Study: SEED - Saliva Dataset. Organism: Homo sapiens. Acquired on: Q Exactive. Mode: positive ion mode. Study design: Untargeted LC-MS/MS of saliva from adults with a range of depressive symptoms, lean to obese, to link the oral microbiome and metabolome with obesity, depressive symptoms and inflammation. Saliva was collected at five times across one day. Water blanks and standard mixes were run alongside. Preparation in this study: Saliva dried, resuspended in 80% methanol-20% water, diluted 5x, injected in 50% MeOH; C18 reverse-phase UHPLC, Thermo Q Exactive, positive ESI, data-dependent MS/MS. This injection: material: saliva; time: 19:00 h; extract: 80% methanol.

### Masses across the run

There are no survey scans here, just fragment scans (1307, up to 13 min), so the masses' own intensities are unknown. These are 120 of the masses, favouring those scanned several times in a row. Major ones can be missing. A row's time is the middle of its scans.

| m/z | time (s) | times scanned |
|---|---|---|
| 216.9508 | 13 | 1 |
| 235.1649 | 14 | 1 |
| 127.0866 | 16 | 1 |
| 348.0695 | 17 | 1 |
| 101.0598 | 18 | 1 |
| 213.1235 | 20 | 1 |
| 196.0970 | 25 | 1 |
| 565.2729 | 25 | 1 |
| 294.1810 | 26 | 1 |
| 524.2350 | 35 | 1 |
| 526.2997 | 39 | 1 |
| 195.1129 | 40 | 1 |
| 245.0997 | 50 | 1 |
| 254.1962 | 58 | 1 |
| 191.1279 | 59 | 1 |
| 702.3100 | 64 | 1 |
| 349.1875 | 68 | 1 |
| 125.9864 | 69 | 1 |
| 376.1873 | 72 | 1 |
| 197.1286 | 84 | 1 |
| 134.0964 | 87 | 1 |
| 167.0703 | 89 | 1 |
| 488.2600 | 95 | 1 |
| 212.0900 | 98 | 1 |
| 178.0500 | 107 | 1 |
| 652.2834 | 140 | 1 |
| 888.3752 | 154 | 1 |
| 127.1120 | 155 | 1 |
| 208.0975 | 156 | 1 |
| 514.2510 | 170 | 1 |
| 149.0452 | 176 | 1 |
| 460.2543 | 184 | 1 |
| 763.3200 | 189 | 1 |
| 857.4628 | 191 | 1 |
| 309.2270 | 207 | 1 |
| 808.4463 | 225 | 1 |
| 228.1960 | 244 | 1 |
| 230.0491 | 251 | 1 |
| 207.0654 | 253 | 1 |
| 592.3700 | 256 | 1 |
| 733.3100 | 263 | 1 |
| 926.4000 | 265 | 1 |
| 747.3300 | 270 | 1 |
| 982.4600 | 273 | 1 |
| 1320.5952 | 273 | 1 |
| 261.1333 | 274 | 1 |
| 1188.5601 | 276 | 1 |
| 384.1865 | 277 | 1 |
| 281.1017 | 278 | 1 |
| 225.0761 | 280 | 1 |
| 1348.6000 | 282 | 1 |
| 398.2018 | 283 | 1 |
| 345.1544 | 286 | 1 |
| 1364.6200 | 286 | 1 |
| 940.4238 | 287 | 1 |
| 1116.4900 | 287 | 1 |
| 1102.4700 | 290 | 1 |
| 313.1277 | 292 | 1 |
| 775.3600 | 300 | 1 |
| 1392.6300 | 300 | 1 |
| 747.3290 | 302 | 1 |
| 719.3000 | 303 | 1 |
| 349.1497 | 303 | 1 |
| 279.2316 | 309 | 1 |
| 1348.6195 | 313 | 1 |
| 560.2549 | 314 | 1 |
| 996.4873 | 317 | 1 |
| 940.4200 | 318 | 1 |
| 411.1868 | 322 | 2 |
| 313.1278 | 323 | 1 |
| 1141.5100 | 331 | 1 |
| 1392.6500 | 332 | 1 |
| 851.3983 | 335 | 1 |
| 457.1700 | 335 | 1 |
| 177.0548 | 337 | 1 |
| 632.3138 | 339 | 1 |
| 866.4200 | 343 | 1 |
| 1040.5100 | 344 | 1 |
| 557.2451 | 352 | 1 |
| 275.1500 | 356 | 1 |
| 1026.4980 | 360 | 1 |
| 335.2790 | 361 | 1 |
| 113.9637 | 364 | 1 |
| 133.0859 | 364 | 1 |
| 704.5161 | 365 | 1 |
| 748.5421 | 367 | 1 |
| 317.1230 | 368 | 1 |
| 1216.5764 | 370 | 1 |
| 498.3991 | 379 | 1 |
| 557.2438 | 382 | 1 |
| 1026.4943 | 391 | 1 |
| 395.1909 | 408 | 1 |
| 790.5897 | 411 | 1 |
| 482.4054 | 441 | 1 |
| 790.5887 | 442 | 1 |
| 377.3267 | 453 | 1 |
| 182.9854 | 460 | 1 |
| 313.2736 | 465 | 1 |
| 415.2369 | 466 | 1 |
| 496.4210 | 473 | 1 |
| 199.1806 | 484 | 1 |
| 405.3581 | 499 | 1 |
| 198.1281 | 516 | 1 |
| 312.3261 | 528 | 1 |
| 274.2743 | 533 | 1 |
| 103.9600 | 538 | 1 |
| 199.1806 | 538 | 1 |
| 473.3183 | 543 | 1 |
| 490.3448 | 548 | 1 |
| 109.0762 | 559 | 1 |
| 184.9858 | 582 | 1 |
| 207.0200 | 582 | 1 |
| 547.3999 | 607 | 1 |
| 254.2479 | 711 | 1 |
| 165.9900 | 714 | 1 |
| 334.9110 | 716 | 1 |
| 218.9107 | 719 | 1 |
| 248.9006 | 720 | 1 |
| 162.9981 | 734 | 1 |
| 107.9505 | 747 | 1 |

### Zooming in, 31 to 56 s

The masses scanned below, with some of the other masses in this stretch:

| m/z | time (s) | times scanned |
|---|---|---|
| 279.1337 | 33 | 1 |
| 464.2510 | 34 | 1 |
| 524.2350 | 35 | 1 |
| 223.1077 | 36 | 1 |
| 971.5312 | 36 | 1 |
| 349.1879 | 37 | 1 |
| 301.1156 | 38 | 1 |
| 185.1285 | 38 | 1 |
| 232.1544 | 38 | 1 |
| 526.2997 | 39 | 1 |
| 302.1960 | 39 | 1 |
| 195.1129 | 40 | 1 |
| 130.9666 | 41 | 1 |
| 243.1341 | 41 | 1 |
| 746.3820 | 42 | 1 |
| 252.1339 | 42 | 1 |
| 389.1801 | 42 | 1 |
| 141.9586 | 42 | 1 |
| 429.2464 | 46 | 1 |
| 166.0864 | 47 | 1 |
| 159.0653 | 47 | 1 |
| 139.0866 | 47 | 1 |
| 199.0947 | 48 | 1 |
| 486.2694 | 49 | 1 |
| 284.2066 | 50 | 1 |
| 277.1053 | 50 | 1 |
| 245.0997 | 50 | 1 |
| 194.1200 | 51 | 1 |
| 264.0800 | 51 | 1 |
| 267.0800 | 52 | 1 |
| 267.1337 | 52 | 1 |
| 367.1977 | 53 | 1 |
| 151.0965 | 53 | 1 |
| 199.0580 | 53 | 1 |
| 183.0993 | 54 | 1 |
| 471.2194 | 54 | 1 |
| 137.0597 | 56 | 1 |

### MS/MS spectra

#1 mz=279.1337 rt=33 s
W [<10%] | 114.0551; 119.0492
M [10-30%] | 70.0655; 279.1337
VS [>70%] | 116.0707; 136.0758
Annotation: C14H18N2O4, seen as [M+H]+. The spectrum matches tyrosyl-proline, NC(Cc1ccc(O)cc1)C(=O)N1CCCC1C(=O)O (MSI level 2). Compound class: Carboxylic acids and derivatives.
Peaks:
- 70.0655 = C4H8N+ pyrrolinium (proline/pyrrolidine immonium)
- 114.0551 = C5H8NO2+ from *N1CCCC1C(=O)O
- 116.0707 = C5H10NO2+ from *N1CCCC1C(=O)O
- 119.0492 = C8H7O+
- 136.0758 = C8H10NO+ tyrosine immonium
- 279.1337 = precursor

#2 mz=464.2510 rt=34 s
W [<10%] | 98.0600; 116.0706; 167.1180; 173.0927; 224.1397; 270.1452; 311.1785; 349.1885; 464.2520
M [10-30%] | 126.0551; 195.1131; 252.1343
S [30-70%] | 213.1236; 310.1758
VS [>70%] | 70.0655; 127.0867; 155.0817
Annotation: [M+H]+ of C22H33N5O6; probably NCC(=O)N1CCCC1C(=O)N1CCCC1C(=O)N1CCCC1C(=O)N1CCCC1C(=O)O or a near isomer. (p = 0.75). Class: Polypeptides.
Peaks:
- 70.0655 = C4H8N+
- 98.0600 = C5H8NO+
- 116.0706 = C5H10NO2+
- 126.0551 = C6H8NO2+
- 127.0867 = C6H11N2O+
- 155.0817 = C7H11N2O2+
- 167.1180 = C9H15N2O+
- 173.0927 = C7H13N2O3+
- 195.1131 = C10H15N2O2+
- 213.1236 = C10H17N2O3+
- 224.1397 = C11H18N3O2+
- 252.1343 = C12H18N3O3+
- 270.1452 = C12H20N3O4+
- 310.1758 = C15H24N3O4+
- 349.1885 = C17H25N4O4+
- 464.2520 = precursor

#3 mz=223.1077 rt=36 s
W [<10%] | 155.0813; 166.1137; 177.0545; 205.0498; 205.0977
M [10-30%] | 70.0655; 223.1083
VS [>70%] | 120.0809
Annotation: C11H15N2O3+; most likely C11H14N2O3 as [M+H]+. No structure assigned. (p = 0.95). Class: Carboxylic acids and derivatives.
Peaks:
- 70.0655 = C4H8N+
- 120.0809 = C8H10N+
- 155.0813 = C7H11N2O2+ (loss of C4H4O)
- 177.0545 = C10H9O3+ (loss of CH6N2)
- 205.0977 = C11H13N2O2+ (loss of H2O)
- 223.1083 = precursor

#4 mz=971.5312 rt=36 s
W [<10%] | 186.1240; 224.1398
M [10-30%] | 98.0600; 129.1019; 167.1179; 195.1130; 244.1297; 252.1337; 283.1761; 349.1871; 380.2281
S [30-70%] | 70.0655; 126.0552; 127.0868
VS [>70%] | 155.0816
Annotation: Best ion formula, uncertain: C45H71N12O12+. (p = 0.70). Class: Polypeptides.
Peaks:
- 70.0655 = C4H8N+
- 98.0600 = C5H8NO+
- 126.0552 = C6H8NO2+
- 127.0868 = C6H11N2O+
- 129.1019 = C6H13N2O+
- 155.0816 = C7H11N2O2+
- 167.1179 = C9H15N2O+
- 186.1240 = C8H16N3O2+
- 195.1130 = C10H15N2O2+
- 224.1398 = C11H18N3O2+
- 252.1337 = C12H18N3O3+
Structure candidates for C45H70N12O12 [M+H]+, most likely first:
- 11% NCCCCC(NC(=O)CNC(=O)C1CCCN1C(=O)C1CCCN1C(=O)C1CCCN1C(=O)C1CCCN1C(=O)C1CCCN1C(=O)CN)C(=O)N1CCCC1C(=O)NC(CCC(N)=O)C(=O)O (in silico)
- 89% not listed

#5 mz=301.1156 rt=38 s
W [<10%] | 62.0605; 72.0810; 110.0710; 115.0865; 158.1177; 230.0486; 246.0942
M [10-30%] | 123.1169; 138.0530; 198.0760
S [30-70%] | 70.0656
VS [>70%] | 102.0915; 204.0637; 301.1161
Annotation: Comes out with scan 1, and the two masses fit one molecule, C14H18N2O4, as [M+H]+ there and [M+Na]+ here. That would make the ion C14H18N2NaO4+.
Peaks:
- 62.0605 = C2H8NO+
- 70.0656 = C4H8N+
- 72.0810 = C4H10N+
- 102.0915 = C5H12NO+
- 115.0865 = C5H11N2O+
- 123.1169 = C9H15+
- 138.0530 = C5H9NNaO2+
- 158.1177 = C8H16NO2+
- 198.0760 = C9H12NO4+
- 204.0637 = C9H11NNaO3+ (loss of C5H7NO)
- 301.1161 = precursor
Structure candidates for C14H18N2O4 [M+Na]+, most likely first:
- 48% prolyltyrosine, O=C(O)C(Cc1ccc(O)cc1)NC(=O)C1CCCN1
- 4% tyrosyl-proline, NC(Cc1ccc(O)cc1)C(=O)N1CCCC1C(=O)O
- 48% not listed

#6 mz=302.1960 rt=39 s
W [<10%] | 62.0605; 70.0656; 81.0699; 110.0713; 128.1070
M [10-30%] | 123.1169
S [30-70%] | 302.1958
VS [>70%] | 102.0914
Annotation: Tentatively CC1(C)CC(OC(=O)CCC(=O)O)CC(C)(C)N1CCO (C15H27NO5, [M+H]+). (p = 0.64).
Peaks:
- 62.0605 = C2H8NO+
- 70.0656 = C4H8N+
- 81.0699 = C6H9+
- 102.0914 = C5H12NO+
- 123.1169 = C9H15+
- 128.1070 = C7H14NO+
- 302.1958 = precursor
Structure candidates for C15H27NO5 [M+H]+, most likely first:
- 64% CC1(C)CC(OC(=O)CCC(=O)O)CC(C)(C)N1CCO
- 5% CC1(C)CC(O)CC(C)(C)N1CCOC(=O)CCC(=O)O
- 4% CCON1C(C)(C)CC(OC(=O)CCC(=O)O)CC1(C)C
- 3% CC(O)N1C(C)(C)CC(OC(=O)CCC(=O)O)CC1(C)C
- 24% not listed

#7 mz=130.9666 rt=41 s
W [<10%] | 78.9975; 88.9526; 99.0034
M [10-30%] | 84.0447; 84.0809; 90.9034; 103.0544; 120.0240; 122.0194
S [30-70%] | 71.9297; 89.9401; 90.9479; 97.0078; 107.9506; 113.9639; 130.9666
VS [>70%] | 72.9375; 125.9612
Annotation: Probably not a sample metabolite as such: iron adduct ion, FeC2H5NO2+. (p = 0.97)

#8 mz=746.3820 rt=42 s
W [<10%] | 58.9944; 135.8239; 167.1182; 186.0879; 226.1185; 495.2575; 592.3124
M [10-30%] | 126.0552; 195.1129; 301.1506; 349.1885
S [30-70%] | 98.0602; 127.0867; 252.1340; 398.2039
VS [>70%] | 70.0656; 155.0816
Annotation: C34H52N9O10+; most likely C34H51N9O10 as [M+H]+. No structure assigned. (p = 0.95).
Peaks:
- 70.0656 = C4H8N+
- 98.0602 = C5H8NO+
- 126.0552 = C6H8NO2+
- 127.0867 = C6H11N2O+
- 155.0816 = C7H11N2O2+
- 167.1182 = C9H15N2O+
- 186.0879 = C7H12N3O3+
- 195.1129 = C10H15N2O2+
- 226.1185 = C10H16N3O3+
- 252.1340 = C12H18N3O3+

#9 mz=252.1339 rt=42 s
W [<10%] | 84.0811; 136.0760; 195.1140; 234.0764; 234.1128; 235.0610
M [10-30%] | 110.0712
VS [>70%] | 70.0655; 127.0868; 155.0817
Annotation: Best ion formula, uncertain: C12H18N3O3+. (p = 0.79).
Peaks:
- 70.0655 = C4H8N+
- 84.0811 = C5H10N+
- 110.0712 = C5H8N3+
- 127.0868 = C6H11N2O+
- 136.0760 = C8H10NO+
- 155.0817 = C7H11N2O2+ (loss of C5H7NO)
- 195.1140 = C10H15N2O2+ (loss of C2H3NO)

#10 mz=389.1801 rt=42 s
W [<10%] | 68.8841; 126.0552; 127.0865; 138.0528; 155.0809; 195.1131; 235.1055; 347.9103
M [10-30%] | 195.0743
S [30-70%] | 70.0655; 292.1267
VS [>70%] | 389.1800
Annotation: [M+Na]+ of C17H26N4O5; a weak lead is NCC(=O)N1CCCC1C(=O)N1CCCC1C(=O)N1CCCC1C(=O)O or something close to it. (p = 0.52). Class: Polypeptides.
Peaks:
- 70.0655 = C4H8N+
- 126.0552 = C6H8NO2+
- 127.0865 = C6H11N2O+
- 138.0528 = C5H9NNaO2+
- 155.0809 = C7H11N2O2+
- 195.0743 = C7H12N2NaO3+
- 195.1131 = C10H15N2O2+
- 235.1055 = C10H16N2NaO3+
- 292.1267 = C12H19N3NaO4+ (loss of C5H7NO)
- 389.1800 = precursor

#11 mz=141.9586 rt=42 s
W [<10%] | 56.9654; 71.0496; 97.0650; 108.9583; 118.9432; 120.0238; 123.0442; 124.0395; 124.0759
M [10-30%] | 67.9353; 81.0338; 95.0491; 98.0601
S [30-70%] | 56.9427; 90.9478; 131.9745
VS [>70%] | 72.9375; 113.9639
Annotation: Probably not a sample metabolite as such: iron adduct ion, FeC3H4NO2+. (p = 0.97)

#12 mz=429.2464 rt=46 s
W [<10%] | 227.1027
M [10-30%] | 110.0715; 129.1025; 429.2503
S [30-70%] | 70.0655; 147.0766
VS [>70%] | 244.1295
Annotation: C18H33N6O6+; most likely C18H32N6O6 as [M+H]+. No structure assigned. (p = 1.00). Class: Polypeptides.
Peaks:
- 70.0655 = C4H8N+
- 110.0715 = C5H8N3+
- 129.1025 = C6H13N2O+
- 147.0766 = C5H11N2O3+
- 227.1027 = C10H15N2O4+
- 244.1295 = C10H18N3O4+
- 429.2503 = precursor
Structure candidates for C18H32N6O6 [M+H]+, most likely first:
- 20% NCCCCC(NC(=O)CN)C(=O)N1CCCC1C(=O)NC(CCC(N)=O)C(=O)O (in silico)
- 80% not listed

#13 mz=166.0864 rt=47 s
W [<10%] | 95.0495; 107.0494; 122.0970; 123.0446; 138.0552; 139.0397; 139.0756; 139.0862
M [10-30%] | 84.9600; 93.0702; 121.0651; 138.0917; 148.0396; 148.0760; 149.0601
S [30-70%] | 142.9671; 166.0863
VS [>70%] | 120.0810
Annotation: C9H12NO2+; most likely C9H11NO2 as [M+H]+. No structure assigned. (p = 0.81).
Peaks:
- 93.0702 = C7H9+ (loss of C2H3NO2)
- 95.0495 = C6H7O+ (loss of C3H5NO)
- 107.0494 = C7H7O+ (loss of C2H5NO)
- 120.0810 = C8H10N+ (loss of CH2O2)
- 121.0651 = C8H9O+ (loss of CH3NO)
- 122.0970 = C8H12N+ (loss of CO2)
- 123.0446 = C7H7O2+ (loss of C2H5N)
- 138.0552 = C7H8NO2+ (loss of C2H4)
- 138.0917 = C8H12NO+ (loss of CO)
- 139.0756 = C8H11O2+ (loss of HCN)
- 148.0760 = C9H10NO+ (loss of H2O)
- 149.0601 = C9H9O2+ (loss of NH3)
- 166.0863 = precursor

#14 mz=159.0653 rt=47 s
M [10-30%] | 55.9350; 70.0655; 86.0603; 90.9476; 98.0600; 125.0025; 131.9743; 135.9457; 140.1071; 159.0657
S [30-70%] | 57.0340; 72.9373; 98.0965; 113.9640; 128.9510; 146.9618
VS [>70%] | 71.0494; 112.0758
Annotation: Small ions: 86.0603 C4H8NO+, 71.0494 C4H7O+, 57.0340 C3H5O+. No confident formula. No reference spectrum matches.

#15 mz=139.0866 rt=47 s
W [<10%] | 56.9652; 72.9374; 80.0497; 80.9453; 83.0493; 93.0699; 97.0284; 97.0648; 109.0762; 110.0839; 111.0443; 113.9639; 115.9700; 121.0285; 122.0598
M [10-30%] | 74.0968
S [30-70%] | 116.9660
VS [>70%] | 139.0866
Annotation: Best ion formula, uncertain: C7H11N2O+.

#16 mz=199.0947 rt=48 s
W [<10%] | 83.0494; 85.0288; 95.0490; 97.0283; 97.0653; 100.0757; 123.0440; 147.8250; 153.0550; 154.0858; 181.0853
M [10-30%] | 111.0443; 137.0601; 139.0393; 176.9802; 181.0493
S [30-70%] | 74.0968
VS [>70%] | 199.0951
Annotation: Composition C8H16NaO4+; not identified further. This ion alone may not settle the call.

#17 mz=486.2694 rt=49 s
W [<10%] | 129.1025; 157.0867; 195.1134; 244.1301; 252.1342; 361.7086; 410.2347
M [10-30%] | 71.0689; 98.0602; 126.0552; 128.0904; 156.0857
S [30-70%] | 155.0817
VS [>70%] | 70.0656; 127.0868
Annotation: Small ions: 155.0817 C7H11N2O2+, 129.1025 C6H13N2O+, 127.0868 C6H11N2O+, 126.0552 C6H8NO2+, 98.0602 C5H8NO+, 70.0656 C4H8N+. Possible markers: 70.0656 (proline immonium). No confident formula. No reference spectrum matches.

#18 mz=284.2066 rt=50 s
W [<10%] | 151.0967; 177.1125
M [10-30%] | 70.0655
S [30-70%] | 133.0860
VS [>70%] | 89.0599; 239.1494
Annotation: Tentatively 3,6,9,12,15-Pentaoxaheptadecan-1-ol, CCOCCOCCOCCOCCOCCO (C12H26O6, [M+NH4]+). (p = 0.54). Class: Organooxygen compounds.
Peaks:
- 89.0599 = C4H9O2+
- 133.0860 = C6H13O3+
- 151.0967 = C6H15O4+
- 239.1494 = C10H23O6+ (loss of C2H7N)
Structure candidates for C12H26O6 [M+NH4]+, most likely first:
- 54% 3,6,9,12,15-Pentaoxaheptadecan-1-ol, CCOCCOCCOCCOCCOCCO
- 46% not listed

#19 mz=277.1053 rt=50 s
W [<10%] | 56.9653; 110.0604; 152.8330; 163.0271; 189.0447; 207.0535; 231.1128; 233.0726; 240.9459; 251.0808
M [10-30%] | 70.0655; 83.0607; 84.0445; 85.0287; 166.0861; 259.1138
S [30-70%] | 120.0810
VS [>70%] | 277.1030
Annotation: Small ions: 120.0810 C8H10N+, 110.0604 C6H8NO+, 85.0287 C4H5O2+, 84.0445 C4H6NO+, 83.0607 C4H7N2+, 70.0655 C4H8N+. Possible markers: 120.0810 (phenylalanine immonium), 84.0445 (glutamate or glutamine fragment), 70.0655 (proline immonium). Formula candidates: C11H13N6O3+ 0.14. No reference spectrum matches.

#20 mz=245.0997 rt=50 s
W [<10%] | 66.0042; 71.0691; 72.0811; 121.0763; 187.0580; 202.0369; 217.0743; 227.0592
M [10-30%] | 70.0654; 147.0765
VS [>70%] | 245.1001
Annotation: Small ions: 121.0763 C7H9N2+, 72.0811 C4H10N+, 70.0654 C4H8N+. Possible markers: 70.0654 (proline immonium). No confident formula. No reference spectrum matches.

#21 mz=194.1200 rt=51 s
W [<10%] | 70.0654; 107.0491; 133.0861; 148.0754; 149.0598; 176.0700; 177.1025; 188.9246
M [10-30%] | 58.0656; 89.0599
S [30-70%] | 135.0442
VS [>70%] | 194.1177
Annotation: C11H16NO2+; most likely C11H15NO2 as [M+H]+. No structure assigned. (p = 0.80).
Peaks:
- 58.0656 = C3H8N+
- 70.0654 = C4H8N+
- 107.0491 = C7H7O+ (loss of C4H9NO)
- 135.0442 = C8H7O2+ (loss of C3H9N)
- 148.0754 = C9H10NO+ (loss of C2H6O)
- 149.0598 = C9H9O2+ (loss of C2H7N)
- 194.1177 = precursor
Structure candidates for C11H15NO2 [M+H]+, most likely first:
- 20% Butyl 4-aminobenzoate, CCCCOC(=O)c1ccc(N)cc1
- 4% pentyl pyridine-4-carboxylate, CCCCCOC(=O)c1ccncc1
- 76% not listed

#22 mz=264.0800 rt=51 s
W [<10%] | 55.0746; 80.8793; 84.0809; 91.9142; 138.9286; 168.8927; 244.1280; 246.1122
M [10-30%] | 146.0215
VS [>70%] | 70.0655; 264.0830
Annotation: Small ions: 84.0809 C5H10N+, 70.0655 C4H8N+. Possible markers: 70.0655 (proline immonium). No confident formula. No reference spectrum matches.

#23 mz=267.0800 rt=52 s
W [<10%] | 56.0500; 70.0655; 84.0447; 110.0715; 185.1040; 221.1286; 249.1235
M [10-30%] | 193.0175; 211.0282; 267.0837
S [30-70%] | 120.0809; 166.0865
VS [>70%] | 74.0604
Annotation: Formula candidates: C12H15N2O3S+ 0.75. The first would be C12H14N2O3S as [M+H]+. Assuming C12H15N2O3S+: fragment formulas: 166.0865 C9H12NO2+, 120.0809 C8H10N+, 84.0447 C4H6NO+, 74.0604 C3H8NO+, 70.0655 C4H8N+, 56.0500 C3H6N+. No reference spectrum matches.

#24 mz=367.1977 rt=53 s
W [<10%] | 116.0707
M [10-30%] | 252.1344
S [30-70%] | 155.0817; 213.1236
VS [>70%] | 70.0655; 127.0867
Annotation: [M+H]+ of C17H26N4O5; a weak lead is NCC(=O)N1CCCC1C(=O)N1CCCC1C(=O)N1CCCC1C(=O)O or something close to it. (p = 0.65). Class: Polypeptides.
Peaks:
- 70.0655 = C4H8N+
- 116.0707 = C5H10NO2+
- 127.0867 = C6H11N2O+
- 155.0817 = C7H11N2O2+
- 213.1236 = C10H17N2O3+
- 252.1344 = C12H18N3O3+

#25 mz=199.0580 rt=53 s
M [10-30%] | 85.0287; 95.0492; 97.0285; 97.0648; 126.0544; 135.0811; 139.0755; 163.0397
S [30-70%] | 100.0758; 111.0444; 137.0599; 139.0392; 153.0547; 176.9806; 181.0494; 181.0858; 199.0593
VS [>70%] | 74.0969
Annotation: Small ions: 97.0648 C6H9O+, 85.0287 C4H5O2+. No confident formula. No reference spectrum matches.

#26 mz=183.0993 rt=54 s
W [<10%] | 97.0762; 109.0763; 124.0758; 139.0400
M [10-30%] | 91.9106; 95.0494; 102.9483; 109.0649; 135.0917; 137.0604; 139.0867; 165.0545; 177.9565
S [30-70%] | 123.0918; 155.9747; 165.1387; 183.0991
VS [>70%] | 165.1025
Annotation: Likely inorganic or metal-containing ion. This scan alone may not settle the call. (p = 0.75)

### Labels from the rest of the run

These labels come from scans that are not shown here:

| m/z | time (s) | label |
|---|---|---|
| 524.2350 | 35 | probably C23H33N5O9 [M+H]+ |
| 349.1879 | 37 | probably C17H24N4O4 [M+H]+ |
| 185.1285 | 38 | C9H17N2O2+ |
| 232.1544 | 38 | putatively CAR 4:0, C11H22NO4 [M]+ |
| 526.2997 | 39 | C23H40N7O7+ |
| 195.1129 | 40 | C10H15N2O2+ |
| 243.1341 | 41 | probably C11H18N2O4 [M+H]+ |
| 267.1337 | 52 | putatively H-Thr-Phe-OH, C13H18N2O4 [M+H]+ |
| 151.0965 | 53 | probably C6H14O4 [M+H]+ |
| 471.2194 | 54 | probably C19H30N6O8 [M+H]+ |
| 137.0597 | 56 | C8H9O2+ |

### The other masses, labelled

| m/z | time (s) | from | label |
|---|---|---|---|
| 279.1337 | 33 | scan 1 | putatively tyrosyl-proline, C14H18N2O4 [M+H]+ |
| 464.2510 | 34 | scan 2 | likely NCC(=O)N1CCCC1C(=O)N1CCCC1C(=O)N1CCCC1C(=O)N1CCCC1C(=O)O or an isomer, C22H33N5O6 [M+H]+ |
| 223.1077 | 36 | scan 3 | probably C11H14N2O3 [M+H]+ |
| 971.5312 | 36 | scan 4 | tentatively C45H71N12O12+ |
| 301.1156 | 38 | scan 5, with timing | probably [M+Na]+ of the molecule that gives 279.1337 (putatively tyrosyl-proline) |
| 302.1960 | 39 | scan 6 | tentatively CC1(C)CC(OC(=O)CCC(=O)O)CC(C)(C)N1CCO, C15H27NO5 [M+H]+, usually a lab contaminant |
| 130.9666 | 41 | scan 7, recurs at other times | probably an iron adduct ion (perhaps background, or a peak's tail) |
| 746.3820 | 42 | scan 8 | probably C34H51N9O10 [M+H]+ |
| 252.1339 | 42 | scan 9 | tentatively C12H18N3O3+ |
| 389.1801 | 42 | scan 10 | tentatively NCC(=O)N1CCCC1C(=O)N1CCCC1C(=O)N1CCCC1C(=O)O or an isomer, C17H26N4O5 [M+Na]+ |
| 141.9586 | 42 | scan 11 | probably an iron adduct ion |
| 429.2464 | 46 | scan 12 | probably C18H32N6O6 [M+H]+ |
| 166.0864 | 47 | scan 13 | probably C9H11NO2 [M+H]+ |
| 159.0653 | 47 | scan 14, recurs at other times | unknown (perhaps background, or a peak's tail) |
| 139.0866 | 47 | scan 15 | tentatively C7H11N2O+ |
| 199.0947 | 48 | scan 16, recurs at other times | probably C8H16NaO4+ (perhaps background, or a peak's tail) |
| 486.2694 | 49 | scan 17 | unknown |
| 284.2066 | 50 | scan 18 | tentatively 3,6,9,12,15-Pentaoxaheptadecan-1-ol, C12H26O6 [M+NH4]+, usually a lab contaminant |
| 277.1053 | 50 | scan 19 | unknown |
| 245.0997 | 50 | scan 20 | unknown |
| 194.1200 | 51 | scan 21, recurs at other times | probably C11H15NO2 [M+H]+ (perhaps background, or a peak's tail) |
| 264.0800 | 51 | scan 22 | unknown |
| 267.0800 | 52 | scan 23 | unknown |
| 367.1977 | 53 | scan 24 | tentatively NCC(=O)N1CCCC1C(=O)N1CCCC1C(=O)N1CCCC1C(=O)O or an isomer, C17H26N4O5 [M+H]+ |
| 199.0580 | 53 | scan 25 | unknown |
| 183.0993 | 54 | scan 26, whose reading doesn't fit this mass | unknown |

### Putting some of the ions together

- At 33 s, 2 masses probably come from one molecule, putatively tyrosyl-proline (C14H18N2O4): 279.1337 [M+H]+ and 301.1156 [M+Na]+.